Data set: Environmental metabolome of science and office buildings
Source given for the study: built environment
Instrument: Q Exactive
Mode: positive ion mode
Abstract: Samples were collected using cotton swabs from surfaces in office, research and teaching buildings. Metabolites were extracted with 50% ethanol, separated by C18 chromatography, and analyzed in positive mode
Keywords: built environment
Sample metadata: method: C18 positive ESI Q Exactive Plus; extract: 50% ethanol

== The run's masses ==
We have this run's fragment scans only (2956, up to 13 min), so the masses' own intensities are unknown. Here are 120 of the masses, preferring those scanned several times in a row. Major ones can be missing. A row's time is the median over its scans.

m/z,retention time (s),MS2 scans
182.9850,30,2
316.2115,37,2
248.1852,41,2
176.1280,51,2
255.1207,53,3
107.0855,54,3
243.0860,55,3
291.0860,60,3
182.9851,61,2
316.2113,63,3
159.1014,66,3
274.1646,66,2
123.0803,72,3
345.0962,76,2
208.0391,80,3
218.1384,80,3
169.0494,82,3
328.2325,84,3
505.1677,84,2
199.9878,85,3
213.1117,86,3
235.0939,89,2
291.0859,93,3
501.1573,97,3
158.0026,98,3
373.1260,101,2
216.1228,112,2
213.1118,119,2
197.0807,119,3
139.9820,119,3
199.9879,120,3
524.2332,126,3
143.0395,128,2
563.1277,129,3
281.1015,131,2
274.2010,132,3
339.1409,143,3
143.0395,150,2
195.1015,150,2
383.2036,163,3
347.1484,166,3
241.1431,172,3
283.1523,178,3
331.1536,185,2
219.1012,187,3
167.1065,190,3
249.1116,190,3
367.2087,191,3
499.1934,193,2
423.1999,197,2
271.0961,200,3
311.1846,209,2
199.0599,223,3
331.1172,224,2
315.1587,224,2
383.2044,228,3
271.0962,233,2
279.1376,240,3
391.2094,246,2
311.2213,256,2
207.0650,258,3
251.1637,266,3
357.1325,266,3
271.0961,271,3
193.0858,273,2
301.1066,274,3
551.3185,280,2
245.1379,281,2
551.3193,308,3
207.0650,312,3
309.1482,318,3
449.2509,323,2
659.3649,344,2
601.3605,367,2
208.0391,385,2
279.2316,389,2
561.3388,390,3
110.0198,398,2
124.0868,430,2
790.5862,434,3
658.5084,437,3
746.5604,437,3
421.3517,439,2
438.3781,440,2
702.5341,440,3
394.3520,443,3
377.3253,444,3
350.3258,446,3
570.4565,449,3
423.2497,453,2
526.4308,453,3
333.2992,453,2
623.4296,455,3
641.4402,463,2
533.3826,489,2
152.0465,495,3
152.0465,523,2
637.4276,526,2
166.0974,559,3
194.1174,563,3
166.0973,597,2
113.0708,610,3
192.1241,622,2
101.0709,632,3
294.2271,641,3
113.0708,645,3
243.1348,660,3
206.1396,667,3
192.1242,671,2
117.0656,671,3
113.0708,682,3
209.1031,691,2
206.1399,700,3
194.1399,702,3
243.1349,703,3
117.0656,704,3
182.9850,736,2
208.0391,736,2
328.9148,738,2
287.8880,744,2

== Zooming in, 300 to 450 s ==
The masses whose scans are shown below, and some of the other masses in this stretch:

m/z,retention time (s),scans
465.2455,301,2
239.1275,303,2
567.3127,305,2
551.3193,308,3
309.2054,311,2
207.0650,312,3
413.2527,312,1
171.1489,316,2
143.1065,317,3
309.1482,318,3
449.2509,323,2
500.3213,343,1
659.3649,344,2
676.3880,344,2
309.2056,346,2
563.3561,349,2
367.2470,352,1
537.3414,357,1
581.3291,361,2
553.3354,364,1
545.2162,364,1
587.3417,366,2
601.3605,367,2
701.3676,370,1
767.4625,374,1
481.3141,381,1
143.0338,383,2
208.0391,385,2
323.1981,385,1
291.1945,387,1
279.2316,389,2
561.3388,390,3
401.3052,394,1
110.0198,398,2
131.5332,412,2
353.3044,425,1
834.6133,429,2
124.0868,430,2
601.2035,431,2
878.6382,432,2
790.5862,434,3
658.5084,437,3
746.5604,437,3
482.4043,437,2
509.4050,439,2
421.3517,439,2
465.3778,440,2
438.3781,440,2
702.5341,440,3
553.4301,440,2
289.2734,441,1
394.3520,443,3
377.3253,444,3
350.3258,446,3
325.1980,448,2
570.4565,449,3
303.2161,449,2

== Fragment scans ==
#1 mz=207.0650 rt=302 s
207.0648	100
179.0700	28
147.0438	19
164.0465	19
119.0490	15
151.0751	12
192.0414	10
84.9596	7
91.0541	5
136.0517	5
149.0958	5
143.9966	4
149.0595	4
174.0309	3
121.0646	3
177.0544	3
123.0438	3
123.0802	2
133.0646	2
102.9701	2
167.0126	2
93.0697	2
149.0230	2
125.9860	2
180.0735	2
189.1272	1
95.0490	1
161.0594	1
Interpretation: Ion C11H11O4+, likely [M+H]+ of C11H10O4; structure open.
Assigned peaks: 91.0541: C7H7+; 93.0697: C7H9+; 95.0490: C6H7O+; 119.0490: C8H7O+; 121.0646: C8H9O+; 123.0438: C7H7O2+; 133.0646: C9H9O+; 136.0517: C8H8O2+•; 147.0438: C9H7O2+; 149.0230: C8H5O3+; 149.0595: C9H9O2+; 151.0751: C9H11O2+; 161.0594: C10H9O2+; 164.0465: C9H8O3+•; 174.0309: C10H6O3+•; 177.0544: C10H9O3+; 179.0700: C10H11O3+; 192.0414: C10H8O4+•; 207.0648: C11H11O4+ precursor

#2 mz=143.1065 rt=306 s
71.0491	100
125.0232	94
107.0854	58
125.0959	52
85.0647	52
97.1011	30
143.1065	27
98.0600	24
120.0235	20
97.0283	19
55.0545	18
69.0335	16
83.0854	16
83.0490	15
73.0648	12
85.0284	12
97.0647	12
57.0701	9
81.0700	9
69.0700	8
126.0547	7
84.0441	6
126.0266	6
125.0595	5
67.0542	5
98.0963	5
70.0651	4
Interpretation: Composition C8H15O2+; not identified further.
Assigned peaks: 55.0545: C4H7+; 57.0701: C4H9+; 67.0542: C5H7+; 69.0335: C4H5O+; 69.0700: C5H9+; 71.0491: C4H7O+; 73.0648: C4H9O+; 81.0700: C6H9+; 83.0490: C5H7O+; 83.0854: C6H11+; 85.0284: C4H5O2+; 85.0647: C5H9O+; 97.0647: C6H9O+; 97.1011: C7H13+; 107.0854: C8H11+; 143.1065: C8H15O2+ precursor

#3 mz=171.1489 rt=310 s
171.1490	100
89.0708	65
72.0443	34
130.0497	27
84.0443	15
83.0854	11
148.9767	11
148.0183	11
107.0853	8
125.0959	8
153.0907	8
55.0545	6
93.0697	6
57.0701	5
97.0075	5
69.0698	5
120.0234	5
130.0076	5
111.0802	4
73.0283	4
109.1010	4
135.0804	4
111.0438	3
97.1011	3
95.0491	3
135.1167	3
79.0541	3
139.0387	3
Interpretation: Ion C9H19N2O+, likely [M+H]+ of C9H18N2O; structure open.
Assigned peaks: 55.0545: C4H7+; 57.0701: C4H9+; 69.0698: C5H9+; 72.0443: C3H6NO+; 79.0541: C6H7+; 83.0854: C6H11+; 84.0443: C4H6NO+; 89.0708: C3H9N2O+; 93.0697: C7H9+; 97.1011: C7H13+; 107.0853: C8H11+; 109.1010: C8H13+; 111.0802: C7H11O+; 171.1490: C9H19N2O+ precursor
Structure candidates for C9H18N2O [M+H]+, most likely first: 0.14 3-Cyclohexyl-1,1-dimethylurea, CN(C)C(=O)NC1CCCCC1; 0.86 none of these

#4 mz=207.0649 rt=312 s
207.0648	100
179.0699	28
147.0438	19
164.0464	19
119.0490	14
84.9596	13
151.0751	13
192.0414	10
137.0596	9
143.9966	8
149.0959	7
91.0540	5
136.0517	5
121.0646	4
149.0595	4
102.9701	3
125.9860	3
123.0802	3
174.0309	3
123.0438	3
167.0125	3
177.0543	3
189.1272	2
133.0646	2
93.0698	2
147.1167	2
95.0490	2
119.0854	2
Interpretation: Composition C11H11O4+; not identified further.
Assigned peaks: 91.0540: C7H7+; 93.0698: C7H9+; 95.0490: C6H7O+; 119.0490: C8H7O+; 119.0854: C9H11+; 121.0646: C8H9O+; 123.0438: C7H7O2+; 133.0646: C9H9O+; 136.0517: C8H8O2+•; 137.0596: C8H9O2+; 147.0438: C9H7O2+; 149.0595: C9H9O2+; 151.0751: C9H11O2+; 164.0464: C9H8O3+•; 174.0309: C10H6O3+•; 177.0543: C10H9O3+; 179.0699: C10H11O3+; 192.0414: C10H8O4+•; 207.0648: C11H11O4+ precursor

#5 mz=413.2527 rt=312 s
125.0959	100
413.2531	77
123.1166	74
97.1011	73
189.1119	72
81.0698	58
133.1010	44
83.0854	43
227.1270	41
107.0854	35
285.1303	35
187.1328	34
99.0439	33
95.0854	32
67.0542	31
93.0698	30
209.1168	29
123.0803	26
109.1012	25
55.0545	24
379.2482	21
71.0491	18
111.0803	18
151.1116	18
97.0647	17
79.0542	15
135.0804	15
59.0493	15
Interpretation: Best ion formula, uncertain: C22H37O7+.
Assigned peaks: 55.0545: C4H7+; 59.0493: C3H7O+; 67.0542: C5H7+; 71.0491: C4H7O+; 79.0542: C6H7+; 81.0698: C6H9+; 83.0854: C6H11+; 93.0698: C7H9+; 95.0854: C7H11+; 97.0647: C6H9O+; 97.1011: C7H13+; 99.0439: C5H7O2+; 107.0854: C8H11+; 109.1012: C8H13+; 111.0803: C7H11O+; 123.1166: C9H15+; 133.1010: C10H13+; 135.0804: C9H11O+; 151.1116: C10H15O+; 187.1328: C10H19O3+; 189.1119: C9H17O4+; 209.1168: C12H17O3+; 227.1270: C12H19O4+; 413.2531: C22H37O7+ precursor

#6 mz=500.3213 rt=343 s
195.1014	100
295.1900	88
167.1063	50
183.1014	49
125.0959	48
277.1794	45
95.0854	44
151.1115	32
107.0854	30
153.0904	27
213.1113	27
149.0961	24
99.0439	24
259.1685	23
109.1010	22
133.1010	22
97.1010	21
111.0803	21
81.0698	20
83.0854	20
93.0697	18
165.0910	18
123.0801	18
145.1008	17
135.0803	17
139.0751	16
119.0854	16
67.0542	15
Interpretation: Ion C26H46NO8+, likely [M+NH4]+ of C26H42O8; structure open.
Assigned peaks: 67.0542: C5H7+; 81.0698: C6H9+; 83.0854: C6H11+; 93.0697: C7H9+; 95.0854: C7H11+; 97.1010: C7H13+; 99.0439: C5H7O2+; 107.0854: C8H11+; 109.1010: C8H13+; 111.0803: C7H11O+; 119.0854: C9H11+; 133.1010: C10H13+; 135.0803: C9H11O+; 139.0751: C8H11O2+; 145.1008: C11H13+; 149.0961: C10H13O+; 151.1115: C10H15O+; 153.0904: C9H13O2+; 165.0910: C10H13O2+; 167.1063: C10H15O2+; 183.1014: C10H15O3+; 195.1014: C11H15O3+; 213.1113: C11H17O4+; 259.1685: C17H23O2+; 277.1794: C17H25O3+; 295.1900: C17H27O4+

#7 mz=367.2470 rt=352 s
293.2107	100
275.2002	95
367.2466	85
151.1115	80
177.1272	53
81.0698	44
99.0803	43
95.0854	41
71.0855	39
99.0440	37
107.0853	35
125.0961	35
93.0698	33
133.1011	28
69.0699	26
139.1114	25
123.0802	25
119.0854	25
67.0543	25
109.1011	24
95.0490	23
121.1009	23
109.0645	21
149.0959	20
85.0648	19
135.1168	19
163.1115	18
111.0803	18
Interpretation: Best ion formula, uncertain: C21H35O5+.
Assigned peaks: 67.0543: C5H7+; 69.0699: C5H9+; 71.0855: C5H11+; 81.0698: C6H9+; 85.0648: C5H9O+; 93.0698: C7H9+; 95.0490: C6H7O+; 95.0854: C7H11+; 99.0440: C5H7O2+; 99.0803: C6H11O+; 107.0853: C8H11+; 109.0645: C7H9O+; 109.1011: C8H13+; 111.0803: C7H11O+; 119.0854: C9H11+; 133.1011: C10H13+; 135.1168: C10H15+; 139.1114: C9H15O+; 149.0959: C10H13O+; 151.1115: C10H15O+; 163.1115: C11H15O+; 177.1272: C12H17O+; 275.2002: C18H27O2+; 293.2107: C18H29O3+; 367.2466: C21H35O5+ precursor

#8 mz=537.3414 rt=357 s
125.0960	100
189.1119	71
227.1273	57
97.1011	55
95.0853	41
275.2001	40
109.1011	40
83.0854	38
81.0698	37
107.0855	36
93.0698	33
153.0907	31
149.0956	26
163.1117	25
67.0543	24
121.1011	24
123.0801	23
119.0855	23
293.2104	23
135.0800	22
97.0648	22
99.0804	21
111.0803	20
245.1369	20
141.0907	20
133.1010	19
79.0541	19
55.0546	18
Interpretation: Composition C30H49O8+; not identified further.
Assigned peaks: 55.0546: C4H7+; 67.0543: C5H7+; 79.0541: C6H7+; 81.0698: C6H9+; 83.0854: C6H11+; 93.0698: C7H9+; 95.0853: C7H11+; 97.0648: C6H9O+; 97.1011: C7H13+; 99.0804: C6H11O+; 107.0855: C8H11+; 109.1011: C8H13+; 111.0803: C7H11O+; 119.0855: C9H11+; 133.1010: C10H13+; 135.0800: C9H11O+; 141.0907: C8H13O2+; 149.0956: C10H13O+; 153.0907: C9H13O2+; 163.1117: C11H15O+; 189.1119: C9H17O4+; 227.1273: C12H19O4+; 275.2001: C18H27O2+; 293.2104: C18H29O3+

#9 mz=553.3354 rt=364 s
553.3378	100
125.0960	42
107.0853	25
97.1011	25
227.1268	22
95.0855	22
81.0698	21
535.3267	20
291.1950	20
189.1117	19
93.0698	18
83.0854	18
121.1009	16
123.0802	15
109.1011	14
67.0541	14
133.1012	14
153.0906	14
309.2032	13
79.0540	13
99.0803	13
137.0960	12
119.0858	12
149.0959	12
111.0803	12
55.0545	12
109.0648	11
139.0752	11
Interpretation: Tentative formulas, best first: C30H49O9+, score 0.86. Under C30H49O9+: assigned ions: 535.3267 C30H47O8+, 291.1950 C18H27O3+, 227.1268 C12H19O4+, 189.1117 C9H17O4+, 153.0906 C9H13O2+, 149.0959 C10H13O+, 139.0752 C8H11O2+, 137.0960 C9H13O+, 133.1012 C10H13+, 119.0858 C9H11+, 111.0803 C7H11O+, 109.1011 C8H13+, 109.0648 C7H9O+, 107.0853 C8H11+, 99.0803 C6H11O+, 97.1011 C7H13+, 95.0855 C7H11+, 93.0698 C7H9+, 83.0854 C6H11+, 81.0698 C6H9+, 79.0540 C6H7+, 67.0541 C5H7+, 55.0545 C4H7+. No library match.

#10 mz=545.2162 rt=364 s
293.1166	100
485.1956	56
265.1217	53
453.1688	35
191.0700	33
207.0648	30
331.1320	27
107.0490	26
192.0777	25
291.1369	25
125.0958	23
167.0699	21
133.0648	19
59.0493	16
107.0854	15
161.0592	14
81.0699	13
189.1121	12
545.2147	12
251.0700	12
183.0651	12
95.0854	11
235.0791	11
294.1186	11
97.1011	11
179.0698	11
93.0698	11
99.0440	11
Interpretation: Composition C32H33O8+; not identified further.
Assigned peaks: 59.0493: C3H7O+; 81.0699: C6H9+; 93.0698: C7H9+; 95.0854: C7H11+; 97.1011: C7H13+; 99.0440: C5H7O2+; 107.0490: C7H7O+; 107.0854: C8H11+; 133.0648: C9H9O+; 161.0592: C10H9O2+; 167.0699: C9H11O3+; 179.0698: C10H11O3+; 183.0651: C9H11O4+; 189.1121: C9H17O4+; 191.0700: C11H11O3+; 192.0777: C11H12O3+•; 207.0648: C11H11O4+; 251.0700: C16H11O3+; 265.1217: C18H17O2+; 291.1369: C20H19O2+; 293.1166: C19H17O3+; 331.1320: C22H19O3+; 453.1688: C29H25O5+; 485.1956: C30H29O6+; 545.2147: C32H33O8+ precursor

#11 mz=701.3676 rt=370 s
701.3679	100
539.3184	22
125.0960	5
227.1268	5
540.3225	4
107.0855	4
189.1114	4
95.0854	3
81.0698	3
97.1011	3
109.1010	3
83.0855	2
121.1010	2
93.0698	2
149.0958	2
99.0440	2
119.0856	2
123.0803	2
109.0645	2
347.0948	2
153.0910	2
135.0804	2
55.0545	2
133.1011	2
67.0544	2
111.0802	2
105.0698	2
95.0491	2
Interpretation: Small ions: 153.0910 C9H13O2+, 149.0958 C10H13O+, 135.0804 C9H11O+, 133.1011 C10H13+, 119.0856 C9H11+, 111.0802 C7H11O+, 109.1010 C8H13+, 109.0645 C7H9O+, 107.0855 C8H11+, 105.0698 C8H9+, 99.0440 C5H7O2+, 97.1011 C7H13+, 95.0854 C7H11+, 95.0491 C6H7O+, 93.0698 C7H9+, 83.0855 C6H11+, 81.0698 C6H9+, 67.0544 C5H7+, 55.0545 C4H7+. Formula: undetermined. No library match.

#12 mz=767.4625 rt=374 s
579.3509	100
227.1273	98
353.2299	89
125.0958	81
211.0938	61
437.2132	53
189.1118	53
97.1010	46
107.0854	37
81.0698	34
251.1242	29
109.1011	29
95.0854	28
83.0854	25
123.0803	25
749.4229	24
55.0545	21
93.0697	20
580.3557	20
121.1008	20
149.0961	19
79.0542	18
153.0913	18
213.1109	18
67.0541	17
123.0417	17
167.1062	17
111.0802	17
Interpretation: Small ions: 153.0913 C9H13O2+, 149.0961 C10H13O+, 111.0802 C7H11O+, 109.1011 C8H13+, 107.0854 C8H11+, 97.1010 C7H13+, 95.0854 C7H11+, 93.0697 C7H9+, 83.0854 C6H11+, 81.0698 C6H9+, 79.0542 C6H7+, 67.0541 C5H7+, 55.0545 C4H7+. Formula: undetermined. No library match.

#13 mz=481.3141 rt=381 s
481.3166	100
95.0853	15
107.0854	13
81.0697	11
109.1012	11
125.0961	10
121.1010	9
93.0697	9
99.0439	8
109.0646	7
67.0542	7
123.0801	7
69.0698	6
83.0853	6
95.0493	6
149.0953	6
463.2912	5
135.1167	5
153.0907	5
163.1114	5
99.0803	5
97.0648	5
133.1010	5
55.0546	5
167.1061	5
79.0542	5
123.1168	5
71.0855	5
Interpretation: Small ions: 163.1114 C11H15O+, 153.0907 C9H13O2+, 135.1167 C10H15+, 133.1010 C10H13+, 123.1168 C9H15+, 109.1012 C8H13+, 109.0646 C7H9O+, 107.0854 C8H11+, 99.0803 C6H11O+, 99.0439 C5H7O2+, 97.0648 C6H9O+, 95.0853 C7H11+, 95.0493 C6H7O+, 93.0697 C7H9+, 83.0853 C6H11+, 81.0697 C6H9+, 79.0542 C6H7+, 71.0855 C5H11+, 69.0698 C5H9+, 67.0542 C5H7+, 55.0546 C4H7+. Tentative formulas, best first: C27H45O7+, score 0.22. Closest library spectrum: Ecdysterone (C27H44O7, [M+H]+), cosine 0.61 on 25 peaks; too weak to name it. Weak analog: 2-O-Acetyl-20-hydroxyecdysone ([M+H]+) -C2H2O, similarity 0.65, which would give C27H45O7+.

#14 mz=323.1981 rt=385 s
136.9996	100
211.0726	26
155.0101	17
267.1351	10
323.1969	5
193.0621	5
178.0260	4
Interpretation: Composition C17H32KO3+; not identified further. This ion alone may not settle the call.
Assigned peaks: 136.9996: C5H6KO2+; 155.0101: C5H8KO3+; 193.0621: C9H14KO2+; 211.0726: C9H16KO3+; 267.1351: C13H24KO3+; 323.1969: C17H32KO3+ precursor

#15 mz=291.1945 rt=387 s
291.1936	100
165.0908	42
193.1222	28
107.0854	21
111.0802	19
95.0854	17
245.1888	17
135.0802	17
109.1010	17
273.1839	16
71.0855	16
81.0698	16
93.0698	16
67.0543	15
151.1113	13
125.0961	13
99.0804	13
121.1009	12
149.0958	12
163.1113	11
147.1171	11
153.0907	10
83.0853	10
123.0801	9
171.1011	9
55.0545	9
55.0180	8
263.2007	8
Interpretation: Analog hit: FA 18:4 | [M+H]+ | delta +13.9793 | +O -H2. Ion C18H27O3+, neutral C18H26O3. Treat the relationship as a lead only.
Assigned peaks: 55.0180: C3H3O+; 55.0545: C4H7+; 67.0543: C5H7+; 71.0855: C5H11+; 81.0698: C6H9+; 83.0853: C6H11+; 93.0698: C7H9+; 95.0854: C7H11+; 99.0804: C6H11O+; 107.0854: C8H11+; 109.1010: C8H13+; 111.0802: C7H11O+; 135.0802: C9H11O+; 147.1171: C11H15+; 149.0958: C10H13O+; 151.1113: C10H15O+; 163.1113: C11H15O+; 165.0908: C10H13O2+; 193.1222: C12H17O2+; 273.1839: C18H25O2+; 291.1936: C18H27O3+ precursor

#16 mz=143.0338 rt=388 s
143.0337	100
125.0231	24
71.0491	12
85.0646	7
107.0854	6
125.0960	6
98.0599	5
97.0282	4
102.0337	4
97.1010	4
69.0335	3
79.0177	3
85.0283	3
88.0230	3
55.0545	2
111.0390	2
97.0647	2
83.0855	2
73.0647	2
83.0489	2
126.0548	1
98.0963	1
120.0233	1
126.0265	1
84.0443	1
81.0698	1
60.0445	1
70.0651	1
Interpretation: Ion C6H7O4+, likely [M+H]+ of C6H6O4; structure open.
Assigned peaks: 55.0545: C4H7+; 69.0335: C4H5O+; 71.0491: C4H7O+; 79.0177: C5H3O+; 85.0283: C4H5O2+; 97.0282: C5H5O2+; 125.0231: C6H5O3+; 143.0337: C6H7O4+ precursor

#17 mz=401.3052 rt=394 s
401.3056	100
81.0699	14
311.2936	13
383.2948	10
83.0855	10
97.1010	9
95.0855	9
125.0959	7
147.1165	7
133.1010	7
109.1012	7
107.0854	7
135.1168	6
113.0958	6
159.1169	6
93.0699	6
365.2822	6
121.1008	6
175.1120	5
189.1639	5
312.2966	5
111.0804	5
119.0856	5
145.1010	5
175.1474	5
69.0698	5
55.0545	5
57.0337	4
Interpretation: Best ion formula, uncertain: C26H41O3+.
Assigned peaks: 55.0545: C4H7+; 57.0337: C3H5O+; 69.0698: C5H9+; 81.0699: C6H9+; 83.0855: C6H11+; 93.0699: C7H9+; 95.0855: C7H11+; 97.1010: C7H13+; 107.0854: C8H11+; 109.1012: C8H13+; 111.0804: C7H11O+; 113.0958: C7H13O+; 119.0856: C9H11+; 133.1010: C10H13+; 135.1168: C10H15+; 145.1010: C11H13+; 147.1165: C11H15+; 159.1169: C12H15+; 175.1120: C12H15O+; 175.1474: C13H19+; 189.1639: C14H21+; 365.2822: C26H37O+; 383.2948: C26H39O2+; 401.3056: C26H41O3+ precursor
Structure candidates for C26H40O3 [M+H]+, most likely first: 0.21 Inecalcitol, CC(CC#CC(C)(C)O)C1CCC2C(=CC=C3CC(O)CC(O)C3)CCCC21C; 0.05 CCC(=O)CCC(C)C1CCC2C3C(=O)C=C4CC(O)CCC4(C)C3CCC12C (in silico); 0.05 CC(=O)C(C)CC(C)C1CCC2C3C(=O)CC4CC(=O)CCC4(C)C3CCC12C; 0.04 CC=C1C(=O)C2C(CCC3(C)C(C(C)CCC=O)CCC23)C2(C)CCC(O)CC12; 0.65 none of these

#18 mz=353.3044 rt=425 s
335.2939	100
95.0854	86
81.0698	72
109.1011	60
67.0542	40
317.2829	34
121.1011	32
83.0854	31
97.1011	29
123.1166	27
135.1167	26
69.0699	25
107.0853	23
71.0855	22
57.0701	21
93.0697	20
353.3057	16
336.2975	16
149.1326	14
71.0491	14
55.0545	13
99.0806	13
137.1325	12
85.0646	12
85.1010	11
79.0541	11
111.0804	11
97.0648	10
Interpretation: Composition C22H41O3+; not identified further.
Assigned peaks: 55.0545: C4H7+; 57.0701: C4H9+; 67.0542: C5H7+; 69.0699: C5H9+; 71.0491: C4H7O+; 71.0855: C5H11+; 79.0541: C6H7+; 81.0698: C6H9+; 83.0854: C6H11+; 85.0646: C5H9O+; 85.1010: C6H13+; 93.0697: C7H9+; 95.0854: C7H11+; 97.0648: C6H9O+; 97.1011: C7H13+; 99.0806: C6H11O+; 107.0853: C8H11+; 109.1011: C8H13+; 111.0804: C7H11O+; 123.1166: C9H15+; 135.1167: C10H15+; 137.1325: C10H17+; 149.1326: C11H17+; 317.2829: C22H37O+; 335.2939: C22H39O2+; 353.3057: C22H41O3+ precursor

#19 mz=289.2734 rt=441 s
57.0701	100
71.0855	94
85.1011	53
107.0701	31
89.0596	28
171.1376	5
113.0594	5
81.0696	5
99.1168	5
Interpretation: Ion C17H37O3+, likely [M+H]+ of C17H36O3; structure open. Likely class: Organooxygen compounds.
Assigned peaks: 57.0701: C4H9+; 71.0855: C5H11+; 81.0696: C6H9+; 85.1011: C6H13+; 99.1168: C7H15+; 107.0701: C4H11O3+
Structure candidates for C17H36O3 [M+H]+, most likely first: 0.27 2-(2-tridecoxyethoxy)ethanol, CCCCCCCCCCCCCOCCOCCO; 0.73 none of these

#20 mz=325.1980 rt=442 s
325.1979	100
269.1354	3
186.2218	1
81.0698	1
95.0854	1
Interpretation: Best ion formula, uncertain: C16H30NaO5+. This scan alone may not settle the call.
Assigned peaks: 81.0698: C6H9+; 95.0854: C7H11+; 269.1354: C12H22NaO5+; 325.1979: C16H30NaO5+ precursor
Structure candidates for C16H30O5 [M+Na]+, most likely first: 0.29 dibutyl 2-butoxybutanedioate, CCCCOC(=O)CC(OCCCC)C(=O)OCCCC; 0.05 10-(2-butoxyethoxy)-10-oxodecanoic acid, CCCCOCCOC(=O)CCCCCCCCC(=O)O; 0.66 none of these

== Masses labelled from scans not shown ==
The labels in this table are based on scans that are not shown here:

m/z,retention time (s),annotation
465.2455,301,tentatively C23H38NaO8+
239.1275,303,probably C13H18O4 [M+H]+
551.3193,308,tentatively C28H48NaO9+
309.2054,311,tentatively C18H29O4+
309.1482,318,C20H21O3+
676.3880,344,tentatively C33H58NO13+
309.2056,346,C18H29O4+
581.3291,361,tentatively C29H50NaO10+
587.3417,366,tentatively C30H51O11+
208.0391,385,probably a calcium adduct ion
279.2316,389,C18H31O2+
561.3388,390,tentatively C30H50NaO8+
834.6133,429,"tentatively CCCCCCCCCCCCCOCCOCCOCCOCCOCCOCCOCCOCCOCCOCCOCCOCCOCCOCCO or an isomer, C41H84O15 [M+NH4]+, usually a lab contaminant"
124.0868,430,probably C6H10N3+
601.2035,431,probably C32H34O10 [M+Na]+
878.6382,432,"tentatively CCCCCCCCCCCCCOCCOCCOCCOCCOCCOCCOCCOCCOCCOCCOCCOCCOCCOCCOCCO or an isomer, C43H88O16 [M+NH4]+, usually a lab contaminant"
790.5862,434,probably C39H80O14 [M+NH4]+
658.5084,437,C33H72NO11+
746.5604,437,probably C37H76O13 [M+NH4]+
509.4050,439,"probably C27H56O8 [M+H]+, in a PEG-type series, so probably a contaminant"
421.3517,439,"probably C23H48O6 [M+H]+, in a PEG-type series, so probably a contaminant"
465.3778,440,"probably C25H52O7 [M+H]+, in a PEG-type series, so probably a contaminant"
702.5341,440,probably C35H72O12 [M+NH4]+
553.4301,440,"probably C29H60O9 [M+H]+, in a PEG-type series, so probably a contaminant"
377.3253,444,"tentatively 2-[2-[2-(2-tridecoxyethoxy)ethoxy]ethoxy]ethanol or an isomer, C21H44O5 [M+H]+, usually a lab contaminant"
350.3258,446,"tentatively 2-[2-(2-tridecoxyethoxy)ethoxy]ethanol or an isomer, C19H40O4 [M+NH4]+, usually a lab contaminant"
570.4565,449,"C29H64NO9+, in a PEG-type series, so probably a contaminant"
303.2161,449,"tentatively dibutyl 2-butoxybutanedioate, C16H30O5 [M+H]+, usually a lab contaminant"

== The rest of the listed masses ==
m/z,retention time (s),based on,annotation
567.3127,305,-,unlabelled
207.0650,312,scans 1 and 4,probably C11H10O4 [M+H]+
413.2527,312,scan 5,tentatively C22H37O7+
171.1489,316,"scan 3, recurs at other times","probably C9H18N2O [M+H]+ (perhaps background, or a peak's tail)"
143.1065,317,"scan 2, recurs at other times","C8H15O2+ (perhaps background, or a peak's tail)"
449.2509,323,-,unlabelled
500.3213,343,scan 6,probably C26H42O8 [M+NH4]+
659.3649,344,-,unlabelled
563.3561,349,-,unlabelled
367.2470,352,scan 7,tentatively C21H35O5+
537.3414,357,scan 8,C30H49O8+
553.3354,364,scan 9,unlabelled
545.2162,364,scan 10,C32H33O8+
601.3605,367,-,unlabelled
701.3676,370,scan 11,unlabelled
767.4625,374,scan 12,unlabelled
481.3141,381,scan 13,unlabelled
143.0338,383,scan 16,probably C6H6O4 [M+H]+
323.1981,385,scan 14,probably C17H32KO3+
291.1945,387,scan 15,probably C18H26O3 [M+H]+
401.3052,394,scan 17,tentatively C26H41O3+
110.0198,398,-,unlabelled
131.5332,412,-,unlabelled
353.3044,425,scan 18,C22H41O3+
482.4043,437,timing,"probably [M+NH4]+ of the molecule that gives 465.3778 (C25H52O7), in a PEG-type series, so probably a contaminant"
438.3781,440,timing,"probably [M+NH4]+ of the molecule that gives 421.3517 (C23H48O6), in a PEG-type series, so probably a contaminant"
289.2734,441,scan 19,"probably C17H36O3 [M+H]+, in a PEG-type series, so probably a contaminant"
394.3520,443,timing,"probably [M+NH4]+ of the molecule that gives 377.3253 (C21H44O5), usually a lab contaminant"
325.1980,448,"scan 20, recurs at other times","tentatively C16H30NaO5+ (perhaps background, or a peak's tail)"

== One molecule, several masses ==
- At 439 s, 2 masses probably come from one molecule, C23H48O6, in a PEG-type series, so probably a contaminant: 421.3517 [M+H]+ and 438.3781 [M+NH4]+.
- At 440 s, 2 masses probably come from one molecule, C25H52O7, in a PEG-type series, so probably a contaminant: 465.3778 [M+H]+ and 482.4043 [M+NH4]+.
- At 444 s, 2 masses probably come from one molecule, tentatively 2-[2-[2-(2-tridecoxyethoxy)ethoxy]ethoxy]ethanol or an isomer (C21H44O5), usually a lab contaminant: 377.3253 [M+H]+ and 394.3520 [M+NH4]+.